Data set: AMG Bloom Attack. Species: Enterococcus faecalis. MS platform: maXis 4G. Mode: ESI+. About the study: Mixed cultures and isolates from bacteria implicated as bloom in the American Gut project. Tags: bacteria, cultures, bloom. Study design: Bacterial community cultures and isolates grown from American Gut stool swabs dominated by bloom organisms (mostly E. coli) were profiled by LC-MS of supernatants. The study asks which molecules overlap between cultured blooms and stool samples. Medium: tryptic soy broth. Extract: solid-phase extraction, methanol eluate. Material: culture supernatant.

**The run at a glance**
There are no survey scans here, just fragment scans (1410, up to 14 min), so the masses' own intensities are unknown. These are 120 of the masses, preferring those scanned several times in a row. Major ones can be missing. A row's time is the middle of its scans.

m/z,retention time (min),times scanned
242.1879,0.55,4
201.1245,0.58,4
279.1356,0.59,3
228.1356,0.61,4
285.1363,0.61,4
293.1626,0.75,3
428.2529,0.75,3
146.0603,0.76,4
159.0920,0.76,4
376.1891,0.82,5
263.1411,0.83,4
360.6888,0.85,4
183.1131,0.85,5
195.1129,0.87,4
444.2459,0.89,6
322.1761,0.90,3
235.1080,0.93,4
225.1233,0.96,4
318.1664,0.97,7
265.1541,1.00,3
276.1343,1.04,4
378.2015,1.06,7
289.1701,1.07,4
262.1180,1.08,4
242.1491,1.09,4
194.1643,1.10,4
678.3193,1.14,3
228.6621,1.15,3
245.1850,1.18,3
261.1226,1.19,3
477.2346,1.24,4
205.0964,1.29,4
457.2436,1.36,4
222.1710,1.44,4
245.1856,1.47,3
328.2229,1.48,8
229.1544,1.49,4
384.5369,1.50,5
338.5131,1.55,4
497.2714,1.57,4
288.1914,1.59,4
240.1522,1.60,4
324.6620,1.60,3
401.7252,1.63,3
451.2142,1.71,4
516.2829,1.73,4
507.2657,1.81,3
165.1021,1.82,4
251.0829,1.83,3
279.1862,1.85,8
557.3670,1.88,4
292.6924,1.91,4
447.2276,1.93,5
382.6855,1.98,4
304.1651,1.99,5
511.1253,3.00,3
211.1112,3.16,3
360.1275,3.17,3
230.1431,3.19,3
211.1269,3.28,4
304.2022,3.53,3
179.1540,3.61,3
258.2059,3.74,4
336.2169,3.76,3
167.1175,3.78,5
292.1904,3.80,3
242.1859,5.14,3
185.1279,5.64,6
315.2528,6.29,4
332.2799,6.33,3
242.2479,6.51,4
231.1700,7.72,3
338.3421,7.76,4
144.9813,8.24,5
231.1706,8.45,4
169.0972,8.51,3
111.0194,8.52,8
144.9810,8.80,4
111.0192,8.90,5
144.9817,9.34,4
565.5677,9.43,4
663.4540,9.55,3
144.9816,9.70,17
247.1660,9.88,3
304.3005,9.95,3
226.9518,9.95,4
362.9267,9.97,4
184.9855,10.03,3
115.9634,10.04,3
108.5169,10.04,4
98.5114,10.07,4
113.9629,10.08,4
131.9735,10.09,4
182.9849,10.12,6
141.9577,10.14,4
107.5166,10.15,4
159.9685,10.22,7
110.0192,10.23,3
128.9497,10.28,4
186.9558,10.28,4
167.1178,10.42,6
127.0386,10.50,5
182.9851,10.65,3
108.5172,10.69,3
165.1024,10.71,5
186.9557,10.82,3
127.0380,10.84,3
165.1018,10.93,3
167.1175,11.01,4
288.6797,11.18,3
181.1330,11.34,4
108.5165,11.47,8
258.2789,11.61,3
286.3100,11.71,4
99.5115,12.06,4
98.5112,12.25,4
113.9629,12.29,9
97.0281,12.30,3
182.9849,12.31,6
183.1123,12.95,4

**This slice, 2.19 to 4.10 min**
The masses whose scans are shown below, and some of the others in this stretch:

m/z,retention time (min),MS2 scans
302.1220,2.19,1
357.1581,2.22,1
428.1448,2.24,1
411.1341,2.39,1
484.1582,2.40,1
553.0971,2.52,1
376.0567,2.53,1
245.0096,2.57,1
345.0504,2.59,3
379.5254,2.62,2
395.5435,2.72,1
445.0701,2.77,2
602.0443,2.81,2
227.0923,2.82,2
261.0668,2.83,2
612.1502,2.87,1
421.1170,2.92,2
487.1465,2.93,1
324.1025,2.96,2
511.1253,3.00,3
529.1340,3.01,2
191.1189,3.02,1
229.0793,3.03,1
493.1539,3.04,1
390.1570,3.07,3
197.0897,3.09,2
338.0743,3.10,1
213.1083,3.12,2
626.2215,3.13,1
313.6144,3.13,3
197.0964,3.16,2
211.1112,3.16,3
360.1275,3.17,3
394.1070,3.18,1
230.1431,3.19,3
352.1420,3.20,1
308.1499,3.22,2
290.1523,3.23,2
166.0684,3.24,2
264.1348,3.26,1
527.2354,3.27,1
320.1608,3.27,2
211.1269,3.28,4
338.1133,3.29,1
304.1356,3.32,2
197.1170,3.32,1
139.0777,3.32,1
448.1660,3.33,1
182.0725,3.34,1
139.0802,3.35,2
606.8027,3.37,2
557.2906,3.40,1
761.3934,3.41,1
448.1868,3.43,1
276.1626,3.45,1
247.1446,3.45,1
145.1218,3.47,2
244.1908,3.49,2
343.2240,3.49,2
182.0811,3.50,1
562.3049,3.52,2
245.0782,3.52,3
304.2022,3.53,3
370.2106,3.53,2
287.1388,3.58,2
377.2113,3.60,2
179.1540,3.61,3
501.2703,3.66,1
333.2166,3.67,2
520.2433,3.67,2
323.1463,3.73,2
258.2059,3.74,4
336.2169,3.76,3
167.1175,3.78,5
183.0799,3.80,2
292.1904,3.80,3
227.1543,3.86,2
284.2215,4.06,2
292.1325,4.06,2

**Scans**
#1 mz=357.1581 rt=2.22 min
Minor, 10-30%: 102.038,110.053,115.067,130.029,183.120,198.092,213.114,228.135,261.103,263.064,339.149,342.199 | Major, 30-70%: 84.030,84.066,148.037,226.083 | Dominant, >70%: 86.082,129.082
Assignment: Formula candidates: C16H26N2O5P+, score 0.27. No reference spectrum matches.

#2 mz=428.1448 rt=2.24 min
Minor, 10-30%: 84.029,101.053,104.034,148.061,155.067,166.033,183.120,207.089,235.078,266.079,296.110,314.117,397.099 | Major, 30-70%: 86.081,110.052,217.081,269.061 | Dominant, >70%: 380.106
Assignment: Mass differences fit CH5N to 397.099. Fragments with one fitting formula: 104.034 C3H6NO3+. No confident formula. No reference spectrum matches.

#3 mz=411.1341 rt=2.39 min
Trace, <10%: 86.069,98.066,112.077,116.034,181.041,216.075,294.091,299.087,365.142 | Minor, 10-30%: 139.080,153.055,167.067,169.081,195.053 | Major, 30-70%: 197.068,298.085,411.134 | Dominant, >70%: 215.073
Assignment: Fragments with one fitting formula: 116.034 C4H6NO3+, 112.077 C6H10NO+. No confident formula. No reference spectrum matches.

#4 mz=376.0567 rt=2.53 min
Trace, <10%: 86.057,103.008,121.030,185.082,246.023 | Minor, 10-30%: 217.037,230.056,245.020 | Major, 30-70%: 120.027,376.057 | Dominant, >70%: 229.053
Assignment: No confident formula. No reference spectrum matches.

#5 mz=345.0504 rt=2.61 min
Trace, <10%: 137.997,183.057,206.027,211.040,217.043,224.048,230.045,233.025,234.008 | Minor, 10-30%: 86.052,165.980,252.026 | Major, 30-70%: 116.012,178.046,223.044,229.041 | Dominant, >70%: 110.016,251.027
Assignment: Formula candidates: C11H13N4O7S+, score 0.19. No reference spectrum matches.

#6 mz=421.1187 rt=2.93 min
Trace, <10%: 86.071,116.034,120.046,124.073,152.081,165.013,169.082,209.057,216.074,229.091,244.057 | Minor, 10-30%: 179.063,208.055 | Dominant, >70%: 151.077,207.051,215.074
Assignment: Formula candidates: C18H21N4O6S+, score 0.17. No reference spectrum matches.

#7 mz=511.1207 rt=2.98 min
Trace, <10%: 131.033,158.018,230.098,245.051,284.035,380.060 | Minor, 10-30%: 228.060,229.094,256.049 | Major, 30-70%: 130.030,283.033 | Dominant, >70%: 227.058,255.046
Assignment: Formula candidates: C21H23N2O13+, score 0.19; C22H27N2O8S2+, score 0.15. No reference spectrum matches.

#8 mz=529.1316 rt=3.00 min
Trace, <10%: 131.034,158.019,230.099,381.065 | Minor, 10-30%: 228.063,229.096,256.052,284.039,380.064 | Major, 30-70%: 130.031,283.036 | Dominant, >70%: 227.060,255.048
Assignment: Formula candidates: C22H29N2O9S2+, score 0.12. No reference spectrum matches.

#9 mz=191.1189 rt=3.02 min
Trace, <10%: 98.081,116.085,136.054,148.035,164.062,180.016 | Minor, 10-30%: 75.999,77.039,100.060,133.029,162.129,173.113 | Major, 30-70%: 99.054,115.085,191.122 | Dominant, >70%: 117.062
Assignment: Fragments with one fitting formula: 115.085 C5H11N2O+, 77.039 C6H5+. No confident formula. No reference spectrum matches.

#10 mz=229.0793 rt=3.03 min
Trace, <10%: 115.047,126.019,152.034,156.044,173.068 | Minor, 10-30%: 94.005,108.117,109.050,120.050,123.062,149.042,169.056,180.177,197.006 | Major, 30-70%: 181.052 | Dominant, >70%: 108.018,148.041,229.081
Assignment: Mass differences fit C2H4O2 to 169.056. No confident formula. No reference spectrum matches.

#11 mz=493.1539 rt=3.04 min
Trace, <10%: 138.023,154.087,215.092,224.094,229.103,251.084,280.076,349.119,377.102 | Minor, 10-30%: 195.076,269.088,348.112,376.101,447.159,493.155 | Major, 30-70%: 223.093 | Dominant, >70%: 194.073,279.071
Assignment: Formula candidates: C25H25N4O5S+, score 0.10. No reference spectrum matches.

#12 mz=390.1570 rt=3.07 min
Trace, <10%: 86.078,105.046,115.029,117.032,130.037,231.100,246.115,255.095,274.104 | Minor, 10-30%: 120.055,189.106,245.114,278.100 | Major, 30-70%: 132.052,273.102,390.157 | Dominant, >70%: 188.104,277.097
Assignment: No confident formula. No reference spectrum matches.

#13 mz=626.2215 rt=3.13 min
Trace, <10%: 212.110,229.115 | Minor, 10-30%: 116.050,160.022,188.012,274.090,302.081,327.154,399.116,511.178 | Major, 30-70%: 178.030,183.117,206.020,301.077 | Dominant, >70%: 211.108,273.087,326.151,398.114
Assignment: Fragments with one fitting formula: 116.050 C8H6N+. Formula candidates: C25H41NO15P+, score 0.19; C30H37NNaO12+, score 0.09. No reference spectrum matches.

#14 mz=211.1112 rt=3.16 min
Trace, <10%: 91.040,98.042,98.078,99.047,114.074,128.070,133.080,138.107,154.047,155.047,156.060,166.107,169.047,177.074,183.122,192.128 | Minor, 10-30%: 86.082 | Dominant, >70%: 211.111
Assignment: Mass differences fit C4H8 to 155.047. No confident formula. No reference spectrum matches.

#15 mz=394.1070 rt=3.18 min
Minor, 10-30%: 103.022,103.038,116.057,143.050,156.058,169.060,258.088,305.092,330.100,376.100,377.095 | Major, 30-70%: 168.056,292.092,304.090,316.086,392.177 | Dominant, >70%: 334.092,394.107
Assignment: Fragments with one fitting formula: 103.038 C4H7O3+. Formula candidates: C13H20N3O11+, score 0.11. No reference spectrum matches.

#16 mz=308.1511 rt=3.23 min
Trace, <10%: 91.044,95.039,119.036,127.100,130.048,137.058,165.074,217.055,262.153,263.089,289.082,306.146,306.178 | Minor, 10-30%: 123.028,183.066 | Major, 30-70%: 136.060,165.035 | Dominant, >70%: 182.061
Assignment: Formula candidates: C13H26NO5S+, score 0.10. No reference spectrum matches.

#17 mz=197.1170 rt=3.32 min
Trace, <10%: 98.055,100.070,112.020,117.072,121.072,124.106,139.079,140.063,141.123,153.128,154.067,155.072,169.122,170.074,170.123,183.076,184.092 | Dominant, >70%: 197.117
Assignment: Tentative composition C11H17O3+.

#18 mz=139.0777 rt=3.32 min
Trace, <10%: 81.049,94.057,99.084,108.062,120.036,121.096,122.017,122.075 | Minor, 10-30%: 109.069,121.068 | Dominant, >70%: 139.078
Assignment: Mass differences fit CH3NO to 94.057. No confident formula. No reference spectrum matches.

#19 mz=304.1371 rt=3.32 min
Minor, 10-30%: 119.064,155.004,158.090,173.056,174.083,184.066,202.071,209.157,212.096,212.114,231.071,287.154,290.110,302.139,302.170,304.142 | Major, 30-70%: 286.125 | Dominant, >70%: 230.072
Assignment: Mass differences fit H2O to 286.125. No confident formula. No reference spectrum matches.

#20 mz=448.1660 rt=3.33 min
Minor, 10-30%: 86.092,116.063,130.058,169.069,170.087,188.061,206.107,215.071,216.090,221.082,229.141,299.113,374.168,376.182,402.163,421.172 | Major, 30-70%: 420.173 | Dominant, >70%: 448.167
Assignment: Mass differences fit CO to 420.173, CH2O2 to 402.163. No confident formula. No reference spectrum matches.

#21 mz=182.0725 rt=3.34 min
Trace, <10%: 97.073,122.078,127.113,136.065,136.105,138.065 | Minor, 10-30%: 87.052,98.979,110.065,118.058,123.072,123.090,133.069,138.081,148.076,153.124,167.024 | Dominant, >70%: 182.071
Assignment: Mass differences fit CO2 to 138.081. No confident formula. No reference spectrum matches.

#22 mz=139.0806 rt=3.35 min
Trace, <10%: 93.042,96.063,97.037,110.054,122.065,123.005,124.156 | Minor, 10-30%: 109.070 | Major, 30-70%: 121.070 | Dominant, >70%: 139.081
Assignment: Mass differences fit H2O to 121.070, CH2O to 109.070. No confident formula. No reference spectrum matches.

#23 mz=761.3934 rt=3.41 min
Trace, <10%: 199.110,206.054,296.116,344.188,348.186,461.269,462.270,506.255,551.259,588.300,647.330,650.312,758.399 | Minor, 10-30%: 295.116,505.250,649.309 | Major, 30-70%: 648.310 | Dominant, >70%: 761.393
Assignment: C37H54N8NaO8+; most likely C37H54N8O8 as [M+Na]+. No structure assigned. Another ion of the same compound would help confirm this. (p = 0.73)

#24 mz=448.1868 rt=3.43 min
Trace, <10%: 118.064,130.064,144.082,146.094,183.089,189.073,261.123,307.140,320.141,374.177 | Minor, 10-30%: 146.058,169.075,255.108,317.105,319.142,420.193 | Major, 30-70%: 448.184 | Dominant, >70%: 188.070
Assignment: Tentative composition C25H26N3O5+. This scan alone may not settle the call. (p = 0.80).
Assigned peaks: m/z 448.184 precursor; m/z 420.193 C24H26N3O4+ (CO lost); m/z 374.177 C24H24NO3+ (CH2N2O2 lost); m/z 319.142 C20H19N2O2+ (C5H7NO3 lost); m/z 317.105 C23H13N2+; m/z 261.123 C14H17N2O3+ (C11H9NO2 lost); m/z 188.070 C11H10NO2+; m/z 183.089 C12H11N2+; m/z 169.075 C11H9N2+; m/z 146.094 C10H12N+; m/z 146.058 C9H8NO+; m/z 144.082 C10H10N+; m/z 130.064 C9H8N+; m/z 118.064 C8H8N+

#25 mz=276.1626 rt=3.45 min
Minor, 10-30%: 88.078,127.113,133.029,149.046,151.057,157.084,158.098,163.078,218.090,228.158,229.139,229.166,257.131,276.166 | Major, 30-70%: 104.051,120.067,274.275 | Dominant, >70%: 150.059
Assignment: Likely Met-C8:0, CCCCCCCC(=O)NC(CCSC)C(=O)O (C13H25NO3S, [M+H]+). (p = 0.79). Likely class: Carboxylic acids and derivatives.
Chance of each structure for C13H25NO3S [M+H]+: 0.79 Met-C8:0, CCCCCCCC(=O)NC(CCSC)C(=O)O; 0.21 something else
Assigned peaks: m/z 228.158 C12H22NO3+ (CH4S lost); m/z 163.078 C7H15O2S+ (C6H11NO lost); m/z 158.098 C8H16NS+ (C5H10O3 lost); m/z 157.084 C8H13O3+ (C5H13NS lost); m/z 151.057 C9H11S+; m/z 150.059 C5H12NO2S+ (C8H14O lost); m/z 120.067 C4H10NO3+ (C9H16S lost); m/z 104.051 C4H10NS+ (C9H16O3 lost)

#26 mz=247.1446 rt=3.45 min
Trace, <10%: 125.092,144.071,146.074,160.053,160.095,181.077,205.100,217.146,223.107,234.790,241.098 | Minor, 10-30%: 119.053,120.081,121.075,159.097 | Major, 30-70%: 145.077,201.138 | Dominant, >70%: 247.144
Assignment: Tentative composition C14H19N2O2+. (p = 0.61).
Assigned peaks: m/z 247.144 precursor; m/z 201.138 C13H17N2+ (CH2O2 lost); m/z 181.077 C12H9N2+; m/z 145.077 C9H9N2+ (C5H10O2 lost); m/z 121.075 C7H9N2+ (C7H10O2 lost); m/z 120.081 C8H10N+ (C6H9NO2 lost)

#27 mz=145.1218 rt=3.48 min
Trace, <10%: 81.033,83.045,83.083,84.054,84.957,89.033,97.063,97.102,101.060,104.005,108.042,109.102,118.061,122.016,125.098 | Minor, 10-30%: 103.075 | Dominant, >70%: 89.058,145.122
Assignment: C8H17O2+; most likely C8H16O2 as [M+H]+. No structure assigned. This scan alone may not settle the call. (p = 0.91).
Chance of each structure for C8H16O2 [M+H]+: 0.21 octanoate, CCCCCCCC(=O)O; 0.05 6-Methylheptanoic acid, CC(C)CCCCC(=O)O; 0.04 Methyl heptanoate, CCCCCCC(=O)OC; 0.70 something else
Assigned peaks: m/z 145.122 precursor; m/z 109.102 C8H13+ (2 H2O lost); m/z 103.075 C5H11O2+ (C3H6 lost); m/z 101.060 C5H9O2+ (C3H8 lost); m/z 97.102 C7H13+ (CH4O2 lost); m/z 97.063 C6H9O+

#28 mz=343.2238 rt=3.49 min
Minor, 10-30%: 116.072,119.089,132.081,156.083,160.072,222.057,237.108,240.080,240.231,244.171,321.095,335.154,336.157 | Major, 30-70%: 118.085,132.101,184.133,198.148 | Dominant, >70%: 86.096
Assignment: C17H31N2O5+; most likely C17H30N2O5 as [M+H]+. No structure assigned. This scan alone may not settle the call. (p = 0.70).
Assigned peaks: m/z 244.171 C16H22NO+; m/z 240.231 C15H30NO+ (C2HNO4 lost); m/z 198.148 C11H20NO2+ (C6H11NO3 lost); m/z 184.133 C10H18NO2+ (C7H13NO3 lost); m/z 132.101 C6H14NO2+; m/z 132.081 C9H10N+; m/z 118.085 C5H12NO2+; m/z 116.072 C5H10NO2+; m/z 86.096 C5H12N+

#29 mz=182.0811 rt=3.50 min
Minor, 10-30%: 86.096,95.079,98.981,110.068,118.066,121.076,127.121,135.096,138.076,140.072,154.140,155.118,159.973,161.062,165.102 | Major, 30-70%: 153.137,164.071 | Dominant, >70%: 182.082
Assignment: C9H12NO3+; most likely C9H11NO3 as [M+H]+. No structure assigned.

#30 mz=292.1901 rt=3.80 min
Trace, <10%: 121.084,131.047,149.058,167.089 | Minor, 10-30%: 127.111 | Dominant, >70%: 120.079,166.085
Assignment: [M+H]+, C17H25NO3, CCCCCCCC(=O)NC(Cc1ccccc1)C(=O)O, Phe-C8:0 [level 2].
Assigned peaks: m/z 166.085 C9H12NO2+ (C8H14O lost); m/z 149.058 C9H9O2+ (C8H17NO lost); m/z 127.111 C8H15O+ (C9H11NO2 lost); m/z 120.079 C8H10N+ phenylalanine immonium

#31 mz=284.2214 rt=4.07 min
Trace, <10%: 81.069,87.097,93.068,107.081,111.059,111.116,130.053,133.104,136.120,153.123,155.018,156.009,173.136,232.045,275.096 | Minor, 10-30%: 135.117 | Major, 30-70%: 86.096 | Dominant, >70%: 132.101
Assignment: Composition C16H30NO3+; not identified further. (p = 1.00). Likely class: Carboxylic acids and derivatives.
Assigned peaks: m/z 135.117 C10H15+ (C6H15NO3 lost); m/z 132.101 C6H14NO2+ (C10H16O lost); m/z 86.096 C5H12N+ (C11H18O3 lost)

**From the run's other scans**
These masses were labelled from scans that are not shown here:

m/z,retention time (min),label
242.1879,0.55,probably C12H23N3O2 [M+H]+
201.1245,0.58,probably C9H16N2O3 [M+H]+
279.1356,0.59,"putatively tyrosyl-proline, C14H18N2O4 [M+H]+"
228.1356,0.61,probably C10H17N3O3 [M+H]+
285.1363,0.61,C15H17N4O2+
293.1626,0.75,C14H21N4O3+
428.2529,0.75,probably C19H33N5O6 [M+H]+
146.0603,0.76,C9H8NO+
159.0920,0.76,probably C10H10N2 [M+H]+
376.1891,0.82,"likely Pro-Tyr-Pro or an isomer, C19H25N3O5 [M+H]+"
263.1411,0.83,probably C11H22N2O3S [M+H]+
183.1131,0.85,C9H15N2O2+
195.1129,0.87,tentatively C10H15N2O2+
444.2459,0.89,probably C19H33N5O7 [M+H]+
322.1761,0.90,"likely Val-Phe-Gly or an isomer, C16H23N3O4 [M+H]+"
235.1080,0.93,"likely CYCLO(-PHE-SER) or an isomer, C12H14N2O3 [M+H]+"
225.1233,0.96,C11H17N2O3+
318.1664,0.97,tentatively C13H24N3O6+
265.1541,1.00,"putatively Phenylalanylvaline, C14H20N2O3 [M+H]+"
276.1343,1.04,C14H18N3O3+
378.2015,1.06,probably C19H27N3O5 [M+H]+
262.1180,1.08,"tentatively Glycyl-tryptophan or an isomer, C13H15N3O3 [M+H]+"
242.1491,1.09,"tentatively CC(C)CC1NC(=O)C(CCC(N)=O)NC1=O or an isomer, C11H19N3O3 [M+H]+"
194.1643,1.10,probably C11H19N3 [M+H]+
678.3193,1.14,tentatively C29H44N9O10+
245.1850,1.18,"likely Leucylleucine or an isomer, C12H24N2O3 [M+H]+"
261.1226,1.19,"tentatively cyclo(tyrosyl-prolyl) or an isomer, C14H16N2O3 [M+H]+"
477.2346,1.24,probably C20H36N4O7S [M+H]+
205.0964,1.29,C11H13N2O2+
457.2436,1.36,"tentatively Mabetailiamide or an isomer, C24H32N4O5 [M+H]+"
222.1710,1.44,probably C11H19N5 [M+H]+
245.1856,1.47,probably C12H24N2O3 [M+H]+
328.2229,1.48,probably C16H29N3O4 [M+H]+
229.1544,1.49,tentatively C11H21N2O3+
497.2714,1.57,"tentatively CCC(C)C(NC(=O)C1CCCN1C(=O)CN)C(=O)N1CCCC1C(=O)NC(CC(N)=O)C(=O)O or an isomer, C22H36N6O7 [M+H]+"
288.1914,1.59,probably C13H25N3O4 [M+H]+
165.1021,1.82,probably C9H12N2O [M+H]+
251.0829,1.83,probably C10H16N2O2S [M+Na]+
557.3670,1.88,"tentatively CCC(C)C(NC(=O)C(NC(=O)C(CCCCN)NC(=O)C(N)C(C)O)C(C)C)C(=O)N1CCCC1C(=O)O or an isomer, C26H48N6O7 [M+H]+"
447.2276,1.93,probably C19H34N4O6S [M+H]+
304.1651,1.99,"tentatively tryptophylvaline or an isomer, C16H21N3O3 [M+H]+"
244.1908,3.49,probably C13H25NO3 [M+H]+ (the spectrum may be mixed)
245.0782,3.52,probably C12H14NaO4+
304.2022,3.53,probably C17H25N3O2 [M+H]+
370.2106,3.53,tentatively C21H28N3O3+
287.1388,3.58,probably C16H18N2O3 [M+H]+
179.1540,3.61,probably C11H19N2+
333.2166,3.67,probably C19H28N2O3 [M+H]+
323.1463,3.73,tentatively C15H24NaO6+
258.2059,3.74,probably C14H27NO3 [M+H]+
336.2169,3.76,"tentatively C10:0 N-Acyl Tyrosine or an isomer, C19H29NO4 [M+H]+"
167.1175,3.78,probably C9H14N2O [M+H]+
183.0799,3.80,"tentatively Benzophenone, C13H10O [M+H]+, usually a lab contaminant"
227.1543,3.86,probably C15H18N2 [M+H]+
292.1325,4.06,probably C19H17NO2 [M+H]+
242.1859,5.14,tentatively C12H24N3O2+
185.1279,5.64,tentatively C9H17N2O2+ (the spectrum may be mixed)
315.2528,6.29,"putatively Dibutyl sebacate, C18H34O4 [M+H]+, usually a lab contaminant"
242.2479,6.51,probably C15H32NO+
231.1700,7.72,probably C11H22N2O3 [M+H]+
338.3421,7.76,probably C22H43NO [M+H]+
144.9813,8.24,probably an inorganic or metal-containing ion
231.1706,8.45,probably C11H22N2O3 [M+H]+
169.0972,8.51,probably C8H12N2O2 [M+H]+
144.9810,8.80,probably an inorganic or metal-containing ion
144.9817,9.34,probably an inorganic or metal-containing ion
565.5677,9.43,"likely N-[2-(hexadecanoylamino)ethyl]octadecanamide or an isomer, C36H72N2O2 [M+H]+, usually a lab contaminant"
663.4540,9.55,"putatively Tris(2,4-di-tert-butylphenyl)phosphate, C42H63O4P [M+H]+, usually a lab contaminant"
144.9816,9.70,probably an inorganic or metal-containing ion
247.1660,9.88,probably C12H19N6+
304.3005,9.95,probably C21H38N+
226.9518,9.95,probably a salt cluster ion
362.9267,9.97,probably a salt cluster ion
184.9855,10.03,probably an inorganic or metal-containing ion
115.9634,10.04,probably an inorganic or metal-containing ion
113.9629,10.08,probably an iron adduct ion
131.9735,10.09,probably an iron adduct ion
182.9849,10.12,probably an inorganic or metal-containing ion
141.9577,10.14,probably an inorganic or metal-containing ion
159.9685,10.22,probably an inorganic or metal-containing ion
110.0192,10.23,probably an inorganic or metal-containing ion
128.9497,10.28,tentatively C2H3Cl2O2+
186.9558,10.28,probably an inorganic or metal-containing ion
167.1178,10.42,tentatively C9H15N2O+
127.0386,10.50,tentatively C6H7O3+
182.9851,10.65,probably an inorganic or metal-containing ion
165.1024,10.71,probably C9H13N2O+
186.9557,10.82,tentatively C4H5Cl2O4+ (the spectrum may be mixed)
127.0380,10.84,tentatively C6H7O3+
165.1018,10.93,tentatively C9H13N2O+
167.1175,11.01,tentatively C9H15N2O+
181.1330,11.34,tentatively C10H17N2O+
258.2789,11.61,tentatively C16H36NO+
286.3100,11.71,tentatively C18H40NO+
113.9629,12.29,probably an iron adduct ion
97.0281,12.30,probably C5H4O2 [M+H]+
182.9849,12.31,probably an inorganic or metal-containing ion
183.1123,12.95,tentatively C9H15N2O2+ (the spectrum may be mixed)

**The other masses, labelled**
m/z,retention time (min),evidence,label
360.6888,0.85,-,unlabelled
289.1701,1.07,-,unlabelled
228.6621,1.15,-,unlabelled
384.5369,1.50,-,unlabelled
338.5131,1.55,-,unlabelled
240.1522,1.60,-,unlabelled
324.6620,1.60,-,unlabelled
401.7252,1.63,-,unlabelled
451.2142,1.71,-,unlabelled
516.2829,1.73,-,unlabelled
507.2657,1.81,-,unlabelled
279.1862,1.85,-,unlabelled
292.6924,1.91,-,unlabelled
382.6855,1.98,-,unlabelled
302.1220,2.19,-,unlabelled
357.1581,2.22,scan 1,unlabelled
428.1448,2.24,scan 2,unlabelled
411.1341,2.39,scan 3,unlabelled
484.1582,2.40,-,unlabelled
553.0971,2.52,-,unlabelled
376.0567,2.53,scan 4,unlabelled
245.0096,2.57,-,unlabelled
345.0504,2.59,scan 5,unlabelled
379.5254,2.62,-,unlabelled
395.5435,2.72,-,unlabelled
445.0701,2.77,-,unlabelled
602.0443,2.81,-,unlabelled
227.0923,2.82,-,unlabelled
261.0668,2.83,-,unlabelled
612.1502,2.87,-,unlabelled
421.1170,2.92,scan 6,unlabelled
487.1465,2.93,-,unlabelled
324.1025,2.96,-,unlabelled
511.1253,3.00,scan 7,unlabelled
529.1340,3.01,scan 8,unlabelled
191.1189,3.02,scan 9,unlabelled
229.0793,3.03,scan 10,unlabelled
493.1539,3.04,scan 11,unlabelled
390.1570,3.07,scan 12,unlabelled
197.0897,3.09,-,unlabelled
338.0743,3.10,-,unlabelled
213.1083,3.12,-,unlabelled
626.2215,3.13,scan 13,unlabelled
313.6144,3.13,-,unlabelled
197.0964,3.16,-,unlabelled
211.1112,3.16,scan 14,unlabelled
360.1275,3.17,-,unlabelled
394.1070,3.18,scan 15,unlabelled
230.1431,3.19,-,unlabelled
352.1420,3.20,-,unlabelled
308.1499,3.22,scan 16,unlabelled
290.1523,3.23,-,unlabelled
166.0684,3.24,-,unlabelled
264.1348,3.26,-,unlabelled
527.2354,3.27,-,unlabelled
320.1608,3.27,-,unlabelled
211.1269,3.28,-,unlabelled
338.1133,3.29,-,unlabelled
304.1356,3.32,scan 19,unlabelled
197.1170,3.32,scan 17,tentatively C11H17O3+
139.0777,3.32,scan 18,unlabelled
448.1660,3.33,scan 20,unlabelled
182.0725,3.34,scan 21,unlabelled
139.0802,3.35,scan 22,unlabelled
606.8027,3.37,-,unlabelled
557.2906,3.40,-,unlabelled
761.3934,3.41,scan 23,probably C37H54N8O8 [M+Na]+
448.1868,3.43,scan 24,tentatively C25H26N3O5+
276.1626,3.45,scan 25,"likely Met-C8:0, C13H25NO3S [M+H]+"
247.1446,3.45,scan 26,tentatively C14H19N2O2+
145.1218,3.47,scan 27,probably C8H16O2 [M+H]+
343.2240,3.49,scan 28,probably C17H30N2O5 [M+H]+
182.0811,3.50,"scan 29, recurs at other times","probably C9H11NO3 [M+H]+ (perhaps background, or a peak's tail)"
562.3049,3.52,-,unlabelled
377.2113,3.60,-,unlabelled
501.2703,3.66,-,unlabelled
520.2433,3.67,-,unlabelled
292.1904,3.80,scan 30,"putatively Phe-C8:0, C17H25NO3 [M+H]+"
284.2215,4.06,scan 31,C16H30NO3+
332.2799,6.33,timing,"probably [M+NH4]+ of the molecule that gives 315.2528 (putatively Dibutyl sebacate), usually a lab contaminant"
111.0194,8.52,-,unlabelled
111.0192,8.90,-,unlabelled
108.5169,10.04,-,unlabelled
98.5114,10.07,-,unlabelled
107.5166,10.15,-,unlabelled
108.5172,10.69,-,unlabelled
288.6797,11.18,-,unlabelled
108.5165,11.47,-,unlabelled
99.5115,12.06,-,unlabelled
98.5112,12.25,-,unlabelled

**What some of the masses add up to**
- At 6.29 min, 2 masses probably come from one molecule, putatively Dibutyl sebacate (C18H34O4), usually a lab contaminant: 315.2528 [M+H]+ and 332.2799 [M+NH4]+.